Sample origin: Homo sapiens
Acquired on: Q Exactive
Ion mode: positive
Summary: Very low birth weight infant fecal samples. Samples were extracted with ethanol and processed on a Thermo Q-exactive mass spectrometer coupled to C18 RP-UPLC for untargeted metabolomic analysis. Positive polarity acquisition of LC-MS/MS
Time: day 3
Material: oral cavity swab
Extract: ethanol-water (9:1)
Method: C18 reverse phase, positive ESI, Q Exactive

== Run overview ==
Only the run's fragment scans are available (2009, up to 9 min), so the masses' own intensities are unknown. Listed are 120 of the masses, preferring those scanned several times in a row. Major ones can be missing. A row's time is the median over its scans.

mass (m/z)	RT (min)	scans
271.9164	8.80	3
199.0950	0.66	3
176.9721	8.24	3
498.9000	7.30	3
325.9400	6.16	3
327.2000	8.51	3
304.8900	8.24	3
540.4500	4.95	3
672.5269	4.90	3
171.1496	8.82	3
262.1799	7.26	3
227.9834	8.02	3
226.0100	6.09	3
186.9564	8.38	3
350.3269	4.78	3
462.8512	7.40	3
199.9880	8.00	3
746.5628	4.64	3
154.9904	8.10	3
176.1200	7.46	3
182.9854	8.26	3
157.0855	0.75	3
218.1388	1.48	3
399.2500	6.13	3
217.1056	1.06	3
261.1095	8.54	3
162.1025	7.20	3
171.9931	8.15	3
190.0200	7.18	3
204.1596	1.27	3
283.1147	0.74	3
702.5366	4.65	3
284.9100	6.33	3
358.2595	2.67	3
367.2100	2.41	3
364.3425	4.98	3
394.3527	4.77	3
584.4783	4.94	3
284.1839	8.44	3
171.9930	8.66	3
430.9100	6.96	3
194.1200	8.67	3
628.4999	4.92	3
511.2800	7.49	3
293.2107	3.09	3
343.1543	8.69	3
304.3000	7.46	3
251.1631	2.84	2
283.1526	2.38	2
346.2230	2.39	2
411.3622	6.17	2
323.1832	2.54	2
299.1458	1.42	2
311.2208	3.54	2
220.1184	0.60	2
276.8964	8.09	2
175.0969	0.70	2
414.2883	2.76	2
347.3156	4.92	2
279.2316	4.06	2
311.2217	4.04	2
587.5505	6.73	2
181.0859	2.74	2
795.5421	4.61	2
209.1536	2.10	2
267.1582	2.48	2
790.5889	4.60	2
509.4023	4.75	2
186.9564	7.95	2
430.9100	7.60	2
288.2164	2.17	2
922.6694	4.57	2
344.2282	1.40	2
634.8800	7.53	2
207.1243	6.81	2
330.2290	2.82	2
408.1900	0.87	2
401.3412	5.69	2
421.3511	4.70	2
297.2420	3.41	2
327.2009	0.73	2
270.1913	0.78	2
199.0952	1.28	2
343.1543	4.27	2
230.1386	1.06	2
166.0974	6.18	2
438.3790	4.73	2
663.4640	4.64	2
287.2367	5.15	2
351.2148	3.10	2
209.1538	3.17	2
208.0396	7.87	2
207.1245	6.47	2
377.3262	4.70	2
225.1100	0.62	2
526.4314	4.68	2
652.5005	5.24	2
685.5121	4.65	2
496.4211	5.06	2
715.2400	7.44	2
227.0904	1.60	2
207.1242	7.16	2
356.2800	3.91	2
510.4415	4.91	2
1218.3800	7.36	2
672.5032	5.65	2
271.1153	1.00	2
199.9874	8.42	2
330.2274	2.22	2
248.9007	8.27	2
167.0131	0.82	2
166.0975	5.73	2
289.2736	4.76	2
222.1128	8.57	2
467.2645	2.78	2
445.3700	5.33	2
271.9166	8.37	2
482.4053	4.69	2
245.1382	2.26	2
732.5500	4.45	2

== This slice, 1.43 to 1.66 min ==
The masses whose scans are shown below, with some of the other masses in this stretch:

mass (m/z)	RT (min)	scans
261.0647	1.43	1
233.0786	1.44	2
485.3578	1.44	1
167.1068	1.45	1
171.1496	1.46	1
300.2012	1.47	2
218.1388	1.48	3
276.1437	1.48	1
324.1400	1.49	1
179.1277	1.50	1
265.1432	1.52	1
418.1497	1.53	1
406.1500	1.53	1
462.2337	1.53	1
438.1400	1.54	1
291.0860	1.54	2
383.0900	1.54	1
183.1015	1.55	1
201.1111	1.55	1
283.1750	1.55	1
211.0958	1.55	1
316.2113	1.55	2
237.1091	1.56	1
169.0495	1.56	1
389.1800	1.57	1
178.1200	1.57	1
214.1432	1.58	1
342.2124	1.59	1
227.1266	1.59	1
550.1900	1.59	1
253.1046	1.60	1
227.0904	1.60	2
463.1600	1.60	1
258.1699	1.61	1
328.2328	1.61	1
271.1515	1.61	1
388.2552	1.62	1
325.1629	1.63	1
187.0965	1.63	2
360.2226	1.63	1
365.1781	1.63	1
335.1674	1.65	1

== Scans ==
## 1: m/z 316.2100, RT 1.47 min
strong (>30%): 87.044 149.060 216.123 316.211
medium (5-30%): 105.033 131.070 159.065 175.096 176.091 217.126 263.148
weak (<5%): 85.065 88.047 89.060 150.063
Ion C16H30NO5+, likely [M+H]+ of C16H29NO5; structure open. A better scan would help confirm this. Estimated probability 0.74.
Annotated peaks:
87.044 = C4H7O2+
89.060 = C4H9O2+
105.033 = C7H5O+
131.070 = C6H11O3+
149.060 = C9H9O2+
159.065 = C7H11O4+
175.096 = C8H15O4+
216.123 = C10H18NO4+
316.211 = C16H30NO5+ precursor
Structure candidates for C16H29NO5 [M+H]+, most likely first:
COC(=O)CCC(=O)OCCN1C(C)(C)CC(O)CC1(C)C (0.35)
C=C(CC(=O)OC)OOCCN1C(C)(C)CC(O)CC1(C)C (0.04)
none of these (0.61)

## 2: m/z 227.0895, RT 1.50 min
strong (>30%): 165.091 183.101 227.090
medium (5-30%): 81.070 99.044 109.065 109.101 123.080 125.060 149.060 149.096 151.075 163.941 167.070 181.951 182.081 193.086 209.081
Composition C9H16NaO5+; not identified further. This ion alone may not settle the call.

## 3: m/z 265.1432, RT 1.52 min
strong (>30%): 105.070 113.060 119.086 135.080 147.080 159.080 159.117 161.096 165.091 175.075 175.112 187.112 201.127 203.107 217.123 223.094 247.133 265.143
Ion C15H21O4+, likely [M+H]+ of C15H20O4; structure open. Estimated probability 0.83.
Annotated peaks:
105.070 = C8H9+
113.060 = C6H9O2+
119.086 = C9H11+
135.080 = C9H11O+
147.080 = C10H11O+
159.080 = C11H11O+
159.117 = C12H15+
161.096 = C11H13O+
165.091 = C10H13O2+
175.075 = C11H11O2+
175.112 = C12H15O+
187.112 = C13H15O+
201.127 = C14H17O+
203.107 = C13H15O2+
217.123 = C14H17O2+
247.133 = C15H19O3+
265.143 = C15H21O4+ precursor

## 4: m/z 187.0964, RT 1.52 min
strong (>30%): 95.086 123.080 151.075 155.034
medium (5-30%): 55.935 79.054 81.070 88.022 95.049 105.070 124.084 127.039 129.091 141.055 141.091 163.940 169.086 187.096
Ion C9H15O4+, likely [M+H]+ of C9H14O4; structure open. Estimated probability 0.87.
Annotated peaks:
79.054 = C6H7+
81.070 = C6H9+
95.049 = C6H7O+
95.086 = C7H11+
105.070 = C8H9+
123.080 = C8H11O+
127.039 = C6H7O3+
129.091 = C7H13O2+
141.055 = C7H9O3+
141.091 = C8H13O2+
151.075 = C9H11O2+
169.086 = C9H13O3+
187.096 = C9H15O4+ precursor

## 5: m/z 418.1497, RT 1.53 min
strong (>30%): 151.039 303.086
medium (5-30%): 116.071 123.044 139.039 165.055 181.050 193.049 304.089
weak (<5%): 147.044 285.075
Ion C21H24NO8+, likely [M+H]+ of C21H23NO8; structure open. Estimated probability 0.98. Likely class: Flavonoids.
Annotated peaks:
116.071 = C5H10NO2+
123.044 = C7H7O2+
139.039 = C7H7O3+
147.044 = C9H7O2+
151.039 = C8H7O3+
165.055 = C9H9O3+
181.050 = C9H9O4+
193.049 = C10H9O4+
303.086 = C16H15O6+
Structure candidates for C21H23NO8 [M+H]+, most likely first:
O=C(O)C1CCCN1Cc1c(O)cc(O)c2c1OC(c1ccc(O)c(O)c1)C(O)C2 (in silico) (0.17)
none of these (0.83)

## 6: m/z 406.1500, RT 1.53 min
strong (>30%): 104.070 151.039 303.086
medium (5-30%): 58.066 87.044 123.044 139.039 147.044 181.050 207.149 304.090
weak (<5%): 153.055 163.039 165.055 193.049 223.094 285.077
Ion C20H24NO8+, likely [M+H]+ of C20H23NO8; structure open. Estimated probability 0.93. Likely class: Flavonoids.
Annotated peaks:
58.066 = C3H8N+
87.044 = C4H7O2+
104.070 = C4H10NO2+
123.044 = C7H7O2+
139.039 = C7H7O3+
147.044 = C9H7O2+
151.039 = C8H7O3+
165.055 = C9H9O3+
181.050 = C9H9O4+
303.086 = C16H15O6+
Structure candidates for C20H23NO8 [M+H]+, most likely first:
O=C(O)CCCNCc1c(O)cc(O)c2c1OC(c1ccc(O)c(O)c1)C(O)C2 (in silico) (0.20)
none of these (0.80)

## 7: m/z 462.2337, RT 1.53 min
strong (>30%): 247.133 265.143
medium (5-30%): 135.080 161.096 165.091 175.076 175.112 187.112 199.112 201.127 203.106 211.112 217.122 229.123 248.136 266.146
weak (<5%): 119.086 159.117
Ion C21H36NO10+, likely [M+NH4]+ of C21H32O10; structure open. Estimated probability 0.99. Likely class: Prenol lipids.
Annotated peaks:
119.086 = C9H11+
135.080 = C9H11O+
159.117 = C12H15+
161.096 = C11H13O+
165.091 = C10H13O2+
175.076 = C11H11O2+
175.112 = C12H15O+
187.112 = C13H15O+
199.112 = C14H15O+
201.127 = C14H17O+
203.106 = C13H15O2+
211.112 = C15H15O+
217.122 = C14H17O2+
229.123 = C15H17O2+
247.133 = C15H19O3+
265.143 = C15H21O4+
Structure candidates for C21H32O10 [M+NH4]+, most likely first:
dihydrophaseic acid 4-O-glucoside, CC(C=CC1(O)C2(C)COC1(C)CC(OC1OC(CO)C(O)C(O)C1O)C2)=CC(=O)O (0.28)
CC1C2(OC3OC(CO)C(O)C(O)C3O)CC34CC(=O)OC3(CC(O)C4C)C1(C)CO2 (0.05)
none of these (0.67)

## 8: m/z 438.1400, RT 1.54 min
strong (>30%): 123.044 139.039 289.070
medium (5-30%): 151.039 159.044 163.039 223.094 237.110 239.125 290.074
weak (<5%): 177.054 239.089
Ion C20H24NO10+, likely [M+NH4]+ of C20H20O10; structure open. Estimated probability 0.97.
Annotated peaks:
123.044 = C7H7O2+
139.039 = C7H7O3+
151.039 = C8H7O3+
159.044 = C10H7O2+
163.039 = C9H7O3+
289.070 = C15H13O6+

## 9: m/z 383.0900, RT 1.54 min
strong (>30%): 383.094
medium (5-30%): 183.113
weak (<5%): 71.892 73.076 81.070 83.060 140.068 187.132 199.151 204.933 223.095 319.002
Fragments with one fitting formula: 83.060 C4H7N2+, 81.070 C6H9+, 73.076 C3H9N2+. No formula scored well. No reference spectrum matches.

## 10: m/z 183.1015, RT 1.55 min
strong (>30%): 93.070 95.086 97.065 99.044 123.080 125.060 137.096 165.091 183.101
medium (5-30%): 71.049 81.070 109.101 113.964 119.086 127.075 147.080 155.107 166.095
Composition C10H15O3+; not identified further. Estimated probability 1.00.
Annotated peaks:
71.049 = C4H7O+
81.070 = C6H9+
93.070 = C7H9+
95.086 = C7H11+
97.065 = C6H9O+
99.044 = C5H7O2+
109.101 = C8H13+
119.086 = C9H11+
123.080 = C8H11O+
125.060 = C7H9O2+
127.075 = C7H11O2+
137.096 = C9H13O+
147.080 = C10H11O+
155.107 = C9H15O2+
165.091 = C10H13O2+
183.101 = C10H15O3+ precursor

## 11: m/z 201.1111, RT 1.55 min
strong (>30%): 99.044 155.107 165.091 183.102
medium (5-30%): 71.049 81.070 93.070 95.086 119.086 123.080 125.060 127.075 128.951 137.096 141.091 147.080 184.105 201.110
Composition C10H17O4+; not identified further. Estimated probability 1.00.
Annotated peaks:
71.049 = C4H7O+
81.070 = C6H9+
93.070 = C7H9+
95.086 = C7H11+
99.044 = C5H7O2+
119.086 = C9H11+
123.080 = C8H11O+
125.060 = C7H9O2+
127.075 = C7H11O2+
137.096 = C9H13O+
141.091 = C8H13O2+
147.080 = C10H11O+
155.107 = C9H15O2+
165.091 = C10H13O2+
183.102 = C10H15O3+

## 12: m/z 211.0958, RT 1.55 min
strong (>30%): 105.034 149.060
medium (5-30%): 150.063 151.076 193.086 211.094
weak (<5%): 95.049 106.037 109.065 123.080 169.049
[M+H]+ of C11H14O4; a weak lead is 2-(2-Hydroxyethoxy)ethyl benzoate, O=C(OCCOCCO)c1ccccc1 or something close to it. Estimated probability 0.52.
Annotated peaks:
105.034 = C7H5O+
149.060 = C9H9O2+
151.076 = C9H11O2+
193.086 = C11H13O3+
211.094 = C11H15O4+ precursor
Structure candidates for C11H14O4 [M+H]+, most likely first:
2-(2-Hydroxyethoxy)ethyl benzoate, O=C(OCCOCCO)c1ccccc1 (0.43)
none of these (0.57)

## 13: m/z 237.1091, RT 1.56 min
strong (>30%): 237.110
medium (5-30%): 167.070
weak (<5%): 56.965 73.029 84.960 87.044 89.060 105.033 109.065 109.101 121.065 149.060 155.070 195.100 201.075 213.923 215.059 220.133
Neutral losses: C2H2O to 195.100. Fragments with one fitting formula: 109.101 C8H13+, 89.060 C4H9O2+, 87.044 C4H7O2+, 73.029 C3H5O2+. No formula scored well. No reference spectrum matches.

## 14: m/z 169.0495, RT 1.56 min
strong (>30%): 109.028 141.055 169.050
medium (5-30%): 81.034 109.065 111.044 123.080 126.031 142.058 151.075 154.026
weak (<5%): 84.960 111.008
Ion C8H9O4+, likely [M+H]+ of C8H8O4; structure open. Estimated probability 0.96.
Annotated peaks:
81.034 = C5H5O+
109.028 = C6H5O2+
111.044 = C6H7O2+
126.031 = C6H6O3+•
141.055 = C7H9O3+
169.050 = C8H9O4+ precursor
Structure candidates for C8H8O4 [M+H]+, most likely first:
2,6-Dimethoxyquinone, COC1=CC(=O)C=C(OC)C1=O (0.18)
2,5-Dimethoxy-1,4-benzoquinone, COC1=CC(=O)C(OC)=CC1=O (0.14)
4,5-dimethoxycyclohexa-3,5-diene-1,2-dione, COC1=CC(=O)C(=O)C=C1OC (0.05)
3,5-dimethoxycyclohexa-3,5-diene-1,2-dione, COC1=CC(=O)C(=O)C(OC)=C1 (0.04)
none of these (0.59)

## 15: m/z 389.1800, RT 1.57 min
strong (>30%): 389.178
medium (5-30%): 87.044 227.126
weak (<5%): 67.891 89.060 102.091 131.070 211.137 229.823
Fragments with one fitting formula: 131.070 C6H11O3+, 102.091 C5H12NO+, 89.060 C4H9O2+, 87.044 C4H7O2+. No formula scored well. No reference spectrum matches.

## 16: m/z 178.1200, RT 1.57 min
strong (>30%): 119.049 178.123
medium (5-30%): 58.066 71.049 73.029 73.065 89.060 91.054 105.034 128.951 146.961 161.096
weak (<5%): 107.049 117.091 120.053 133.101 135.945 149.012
Fragments with one fitting formula: 117.091 C6H13O2+, 89.060 C4H9O2+, 73.065 C4H9O+, 73.029 C3H5O2+, 71.049 C4H7O+, 58.066 C3H8N+. No formula scored well. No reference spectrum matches.

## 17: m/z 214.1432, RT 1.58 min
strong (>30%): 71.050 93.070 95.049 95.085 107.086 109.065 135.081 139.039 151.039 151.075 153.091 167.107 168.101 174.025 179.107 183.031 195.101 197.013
Composition C11H20NO3+; not identified further. Estimated probability 1.00.
Annotated peaks:
71.050 = C4H7O+
93.070 = C7H9+
95.049 = C6H7O+
95.085 = C7H11+
107.086 = C8H11+
109.065 = C7H9O+
135.081 = C9H11O+
151.075 = C9H11O2+
153.091 = C9H13O2+
167.107 = C10H15O2+
168.101 = C9H14NO2+
179.107 = C11H15O2+

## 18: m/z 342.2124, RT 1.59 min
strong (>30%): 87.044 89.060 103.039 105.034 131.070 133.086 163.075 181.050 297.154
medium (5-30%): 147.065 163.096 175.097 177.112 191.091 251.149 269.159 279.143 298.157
Ion C14H32NO8+, likely [M+NH4]+ of C14H28O8; structure open. Estimated probability 0.90.
Annotated peaks:
87.044 = C4H7O2+
89.060 = C4H9O2+
103.039 = C4H7O3+
105.034 = C7H5O+
131.070 = C6H11O3+
133.086 = C6H13O3+
147.065 = C6H11O4+
163.075 = C10H11O2+
163.096 = C7H15O4+
175.097 = C8H15O4+
177.112 = C8H17O4+
181.050 = C9H9O4+
251.149 = C11H23O6+
269.159 = C11H25O7+
279.143 = C12H23O7+
297.154 = C12H25O8+

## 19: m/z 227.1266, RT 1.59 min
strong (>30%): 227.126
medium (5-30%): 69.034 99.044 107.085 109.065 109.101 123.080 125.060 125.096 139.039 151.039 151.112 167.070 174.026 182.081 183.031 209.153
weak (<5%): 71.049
Fragments with one fitting formula: 151.112 C10H15O+, 139.039 C7H7O3+, 125.096 C8H13O+, 125.060 C7H9O2+, 109.101 C8H13+, 109.065 C7H9O+, 107.085 C8H11+, 71.049 C4H7O+, 69.034 C4H5O+. No formula scored well. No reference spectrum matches.

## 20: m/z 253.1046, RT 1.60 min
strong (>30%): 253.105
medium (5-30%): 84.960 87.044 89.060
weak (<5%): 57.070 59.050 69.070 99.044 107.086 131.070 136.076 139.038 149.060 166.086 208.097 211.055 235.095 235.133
Best ion formula, uncertain: C11H18NaO5+. Estimated probability 0.80.
Annotated peaks:
57.070 = C4H9+
59.050 = C3H7O+
69.070 = C5H9+
87.044 = C4H7O2+
89.060 = C4H9O2+
99.044 = C5H7O2+
107.086 = C8H11+
131.070 = C6H11O3+
149.060 = C9H9O2+
235.095 = C11H16NaO4+
253.105 = C11H18NaO5+ precursor

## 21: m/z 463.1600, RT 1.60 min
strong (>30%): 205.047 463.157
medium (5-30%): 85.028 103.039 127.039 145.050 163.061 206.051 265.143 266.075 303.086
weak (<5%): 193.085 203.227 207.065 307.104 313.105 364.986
Tentatively COc1cc(C(O)C(CO)Oc2c(OC)cc(C(O)C(O)CO)cc2OC)ccc1O (C21H28O10, [M+Na]+). A better scan would help confirm this. Estimated probability 0.53.
Annotated peaks:
85.028 = C4H5O2+
103.039 = C4H7O3+
127.039 = C6H7O3+
145.050 = C6H9O4+
163.061 = C6H11O5+
205.047 = C9H10NaO4+
207.065 = C11H11O4+
266.075 = C11H15NaO6+•
303.086 = C16H15O6+
463.157 = C21H28NaO10+ precursor
Structure candidates for C21H28O10 [M+Na]+, most likely first:
COc1cc(C(O)C(CO)Oc2c(OC)cc(C(O)C(O)CO)cc2OC)ccc1O (0.53)
none of these (0.47)

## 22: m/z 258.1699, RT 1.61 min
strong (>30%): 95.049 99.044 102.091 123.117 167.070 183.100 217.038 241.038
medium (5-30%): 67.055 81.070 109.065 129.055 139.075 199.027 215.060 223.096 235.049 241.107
Best ion formula, uncertain: C13H24NO4+. Estimated probability 0.79.
Annotated peaks:
67.055 = C5H7+
81.070 = C6H9+
95.049 = C6H7O+
99.044 = C5H7O2+
109.065 = C7H9O+
123.117 = C9H15+
129.055 = C6H9O3+
139.075 = C8H11O2+

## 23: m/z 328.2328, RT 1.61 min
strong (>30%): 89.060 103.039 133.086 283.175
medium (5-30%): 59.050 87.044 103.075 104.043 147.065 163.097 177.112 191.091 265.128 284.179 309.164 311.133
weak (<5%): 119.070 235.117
Ion C14H34NO7+, likely [M+NH4]+ of C14H30O7; structure open. Estimated probability 0.87. Likely class: Organooxygen compounds.
Annotated peaks:
59.050 = C3H7O+
87.044 = C4H7O2+
89.060 = C4H9O2+
103.039 = C4H7O3+
103.075 = C5H11O2+
119.070 = C5H11O3+
133.086 = C6H13O3+
147.065 = C6H11O4+
163.097 = C7H15O4+
177.112 = C8H17O4+
283.175 = C12H27O7+

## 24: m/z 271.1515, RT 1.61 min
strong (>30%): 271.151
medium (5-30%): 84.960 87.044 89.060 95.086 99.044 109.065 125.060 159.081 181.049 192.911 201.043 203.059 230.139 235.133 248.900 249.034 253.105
Fragments with one fitting formula: 95.086 C7H11+, 89.060 C4H9O2+, 87.044 C4H7O2+. No formula scored well. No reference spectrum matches.

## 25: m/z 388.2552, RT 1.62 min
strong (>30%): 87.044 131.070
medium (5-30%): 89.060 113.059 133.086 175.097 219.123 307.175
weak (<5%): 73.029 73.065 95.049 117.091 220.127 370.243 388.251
Tentatively Octaethylene glycol, OCCOCCOCCOCCOCCOCCOCCOCCO (C16H34O9, [M+NH4]+). Estimated probability 0.66. Likely class: Organooxygen compounds.
Annotated peaks:
87.044 = C4H7O2+
89.060 = C4H9O2+
113.059 = C6H9O2+
131.070 = C6H11O3+
133.086 = C6H13O3+
175.097 = C8H15O4+
307.175 = C14H27O7+
388.251 = C16H38NO9+ precursor
Structure candidates for C16H34O9 [M+NH4]+, most likely first:
Octaethylene glycol, OCCOCCOCCOCCOCCOCCOCCOCCO (0.66)
none of these (0.34)

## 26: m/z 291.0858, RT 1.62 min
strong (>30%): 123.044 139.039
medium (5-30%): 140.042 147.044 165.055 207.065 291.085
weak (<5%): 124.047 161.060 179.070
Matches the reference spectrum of epicatechin. Formula C15H14O6, ion [M+H]+, structure Oc1cc(O)c2c(c1)OC(c1ccc(O)c(O)c1)C(O)C2. Alternative with the same formula: 3`,4,4`,5,7-Pentahydroxyflavan (Oc1cc(O)c2c(c1)OC(c1ccc(O)c(O)c1)CC2O).
Annotated peaks:
123.044 = C7H7O2+
139.039 = C7H7O3+
147.044 = C9H7O2+
161.060 = C10H9O2+
165.055 = C9H9O3+
179.070 = C10H11O3+
207.065 = C11H11O4+
291.085 = C15H15O6+ precursor

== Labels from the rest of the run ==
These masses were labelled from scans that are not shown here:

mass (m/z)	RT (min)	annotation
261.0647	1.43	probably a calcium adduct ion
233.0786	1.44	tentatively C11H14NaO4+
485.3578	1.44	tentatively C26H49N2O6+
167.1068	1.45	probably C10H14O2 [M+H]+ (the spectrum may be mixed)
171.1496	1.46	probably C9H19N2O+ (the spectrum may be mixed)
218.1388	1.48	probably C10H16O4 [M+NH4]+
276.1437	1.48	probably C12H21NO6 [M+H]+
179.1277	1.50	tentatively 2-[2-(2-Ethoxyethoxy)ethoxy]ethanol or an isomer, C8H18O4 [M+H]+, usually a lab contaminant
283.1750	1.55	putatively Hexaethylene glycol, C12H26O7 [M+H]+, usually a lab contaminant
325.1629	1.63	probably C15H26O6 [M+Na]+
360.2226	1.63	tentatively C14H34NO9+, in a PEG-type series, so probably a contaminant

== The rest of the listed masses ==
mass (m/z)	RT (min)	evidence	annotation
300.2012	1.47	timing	probably [M+NH4]+ of the molecule that gives 283.1750 (putatively Hexaethylene glycol), usually a lab contaminant
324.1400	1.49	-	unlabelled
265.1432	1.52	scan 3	probably C15H20O4 [M+H]+
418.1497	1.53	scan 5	probably C21H23NO8 [M+H]+
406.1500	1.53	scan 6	probably C20H23NO8 [M+H]+
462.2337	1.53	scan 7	probably C21H32O10 [M+NH4]+
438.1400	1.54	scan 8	probably C20H20O10 [M+NH4]+
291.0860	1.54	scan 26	putatively epicatechin or an isomer, C15H14O6 [M+H]+
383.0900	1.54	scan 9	unlabelled
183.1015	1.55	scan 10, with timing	probably [M+H-H2O]+ of the molecule that gives 218.1388 (C10H16O4)
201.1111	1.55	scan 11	C10H17O4+
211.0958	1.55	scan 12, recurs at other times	tentatively 2-(2-Hydroxyethoxy)ethyl benzoate or an isomer, C11H14O4 [M+H]+, usually a lab contaminant (perhaps background, or a peak's tail)
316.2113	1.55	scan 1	probably C16H29NO5 [M+H]+
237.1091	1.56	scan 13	unlabelled
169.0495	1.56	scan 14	probably C8H8O4 [M+H]+
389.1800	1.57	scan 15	unlabelled
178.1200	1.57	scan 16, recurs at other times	unlabelled (perhaps background, or a peak's tail)
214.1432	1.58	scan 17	C11H20NO3+
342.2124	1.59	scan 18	probably C14H28O8 [M+NH4]+
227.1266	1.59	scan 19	unlabelled
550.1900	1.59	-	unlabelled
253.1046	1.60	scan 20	tentatively C11H18NaO5+
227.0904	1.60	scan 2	probably C9H16NaO5+
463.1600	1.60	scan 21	tentatively COc1cc(C(O)C(CO)Oc2c(OC)cc(C(O)C(O)CO)cc2OC)ccc1O, C21H28O10 [M+Na]+
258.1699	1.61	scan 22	tentatively C13H24NO4+
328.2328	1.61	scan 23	probably C14H30O7 [M+NH4]+, in a PEG-type series, so probably a contaminant
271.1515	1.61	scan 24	unlabelled
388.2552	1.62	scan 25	tentatively Octaethylene glycol, C16H34O9 [M+NH4]+, usually a lab contaminant
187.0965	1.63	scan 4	probably C9H14O4 [M+H]+
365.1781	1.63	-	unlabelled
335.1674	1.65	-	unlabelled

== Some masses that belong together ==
- At 1.48 min, 2 masses probably come from one molecule, C10H16O4: 218.1388 [M+NH4]+ and 183.1015 [M+H-H2O]+.
- At 1.55 min, 2 masses probably come from one molecule, putatively Hexaethylene glycol (C12H26O7), usually a lab contaminant: 283.1750 [M+H]+ and 300.2012 [M+NH4]+.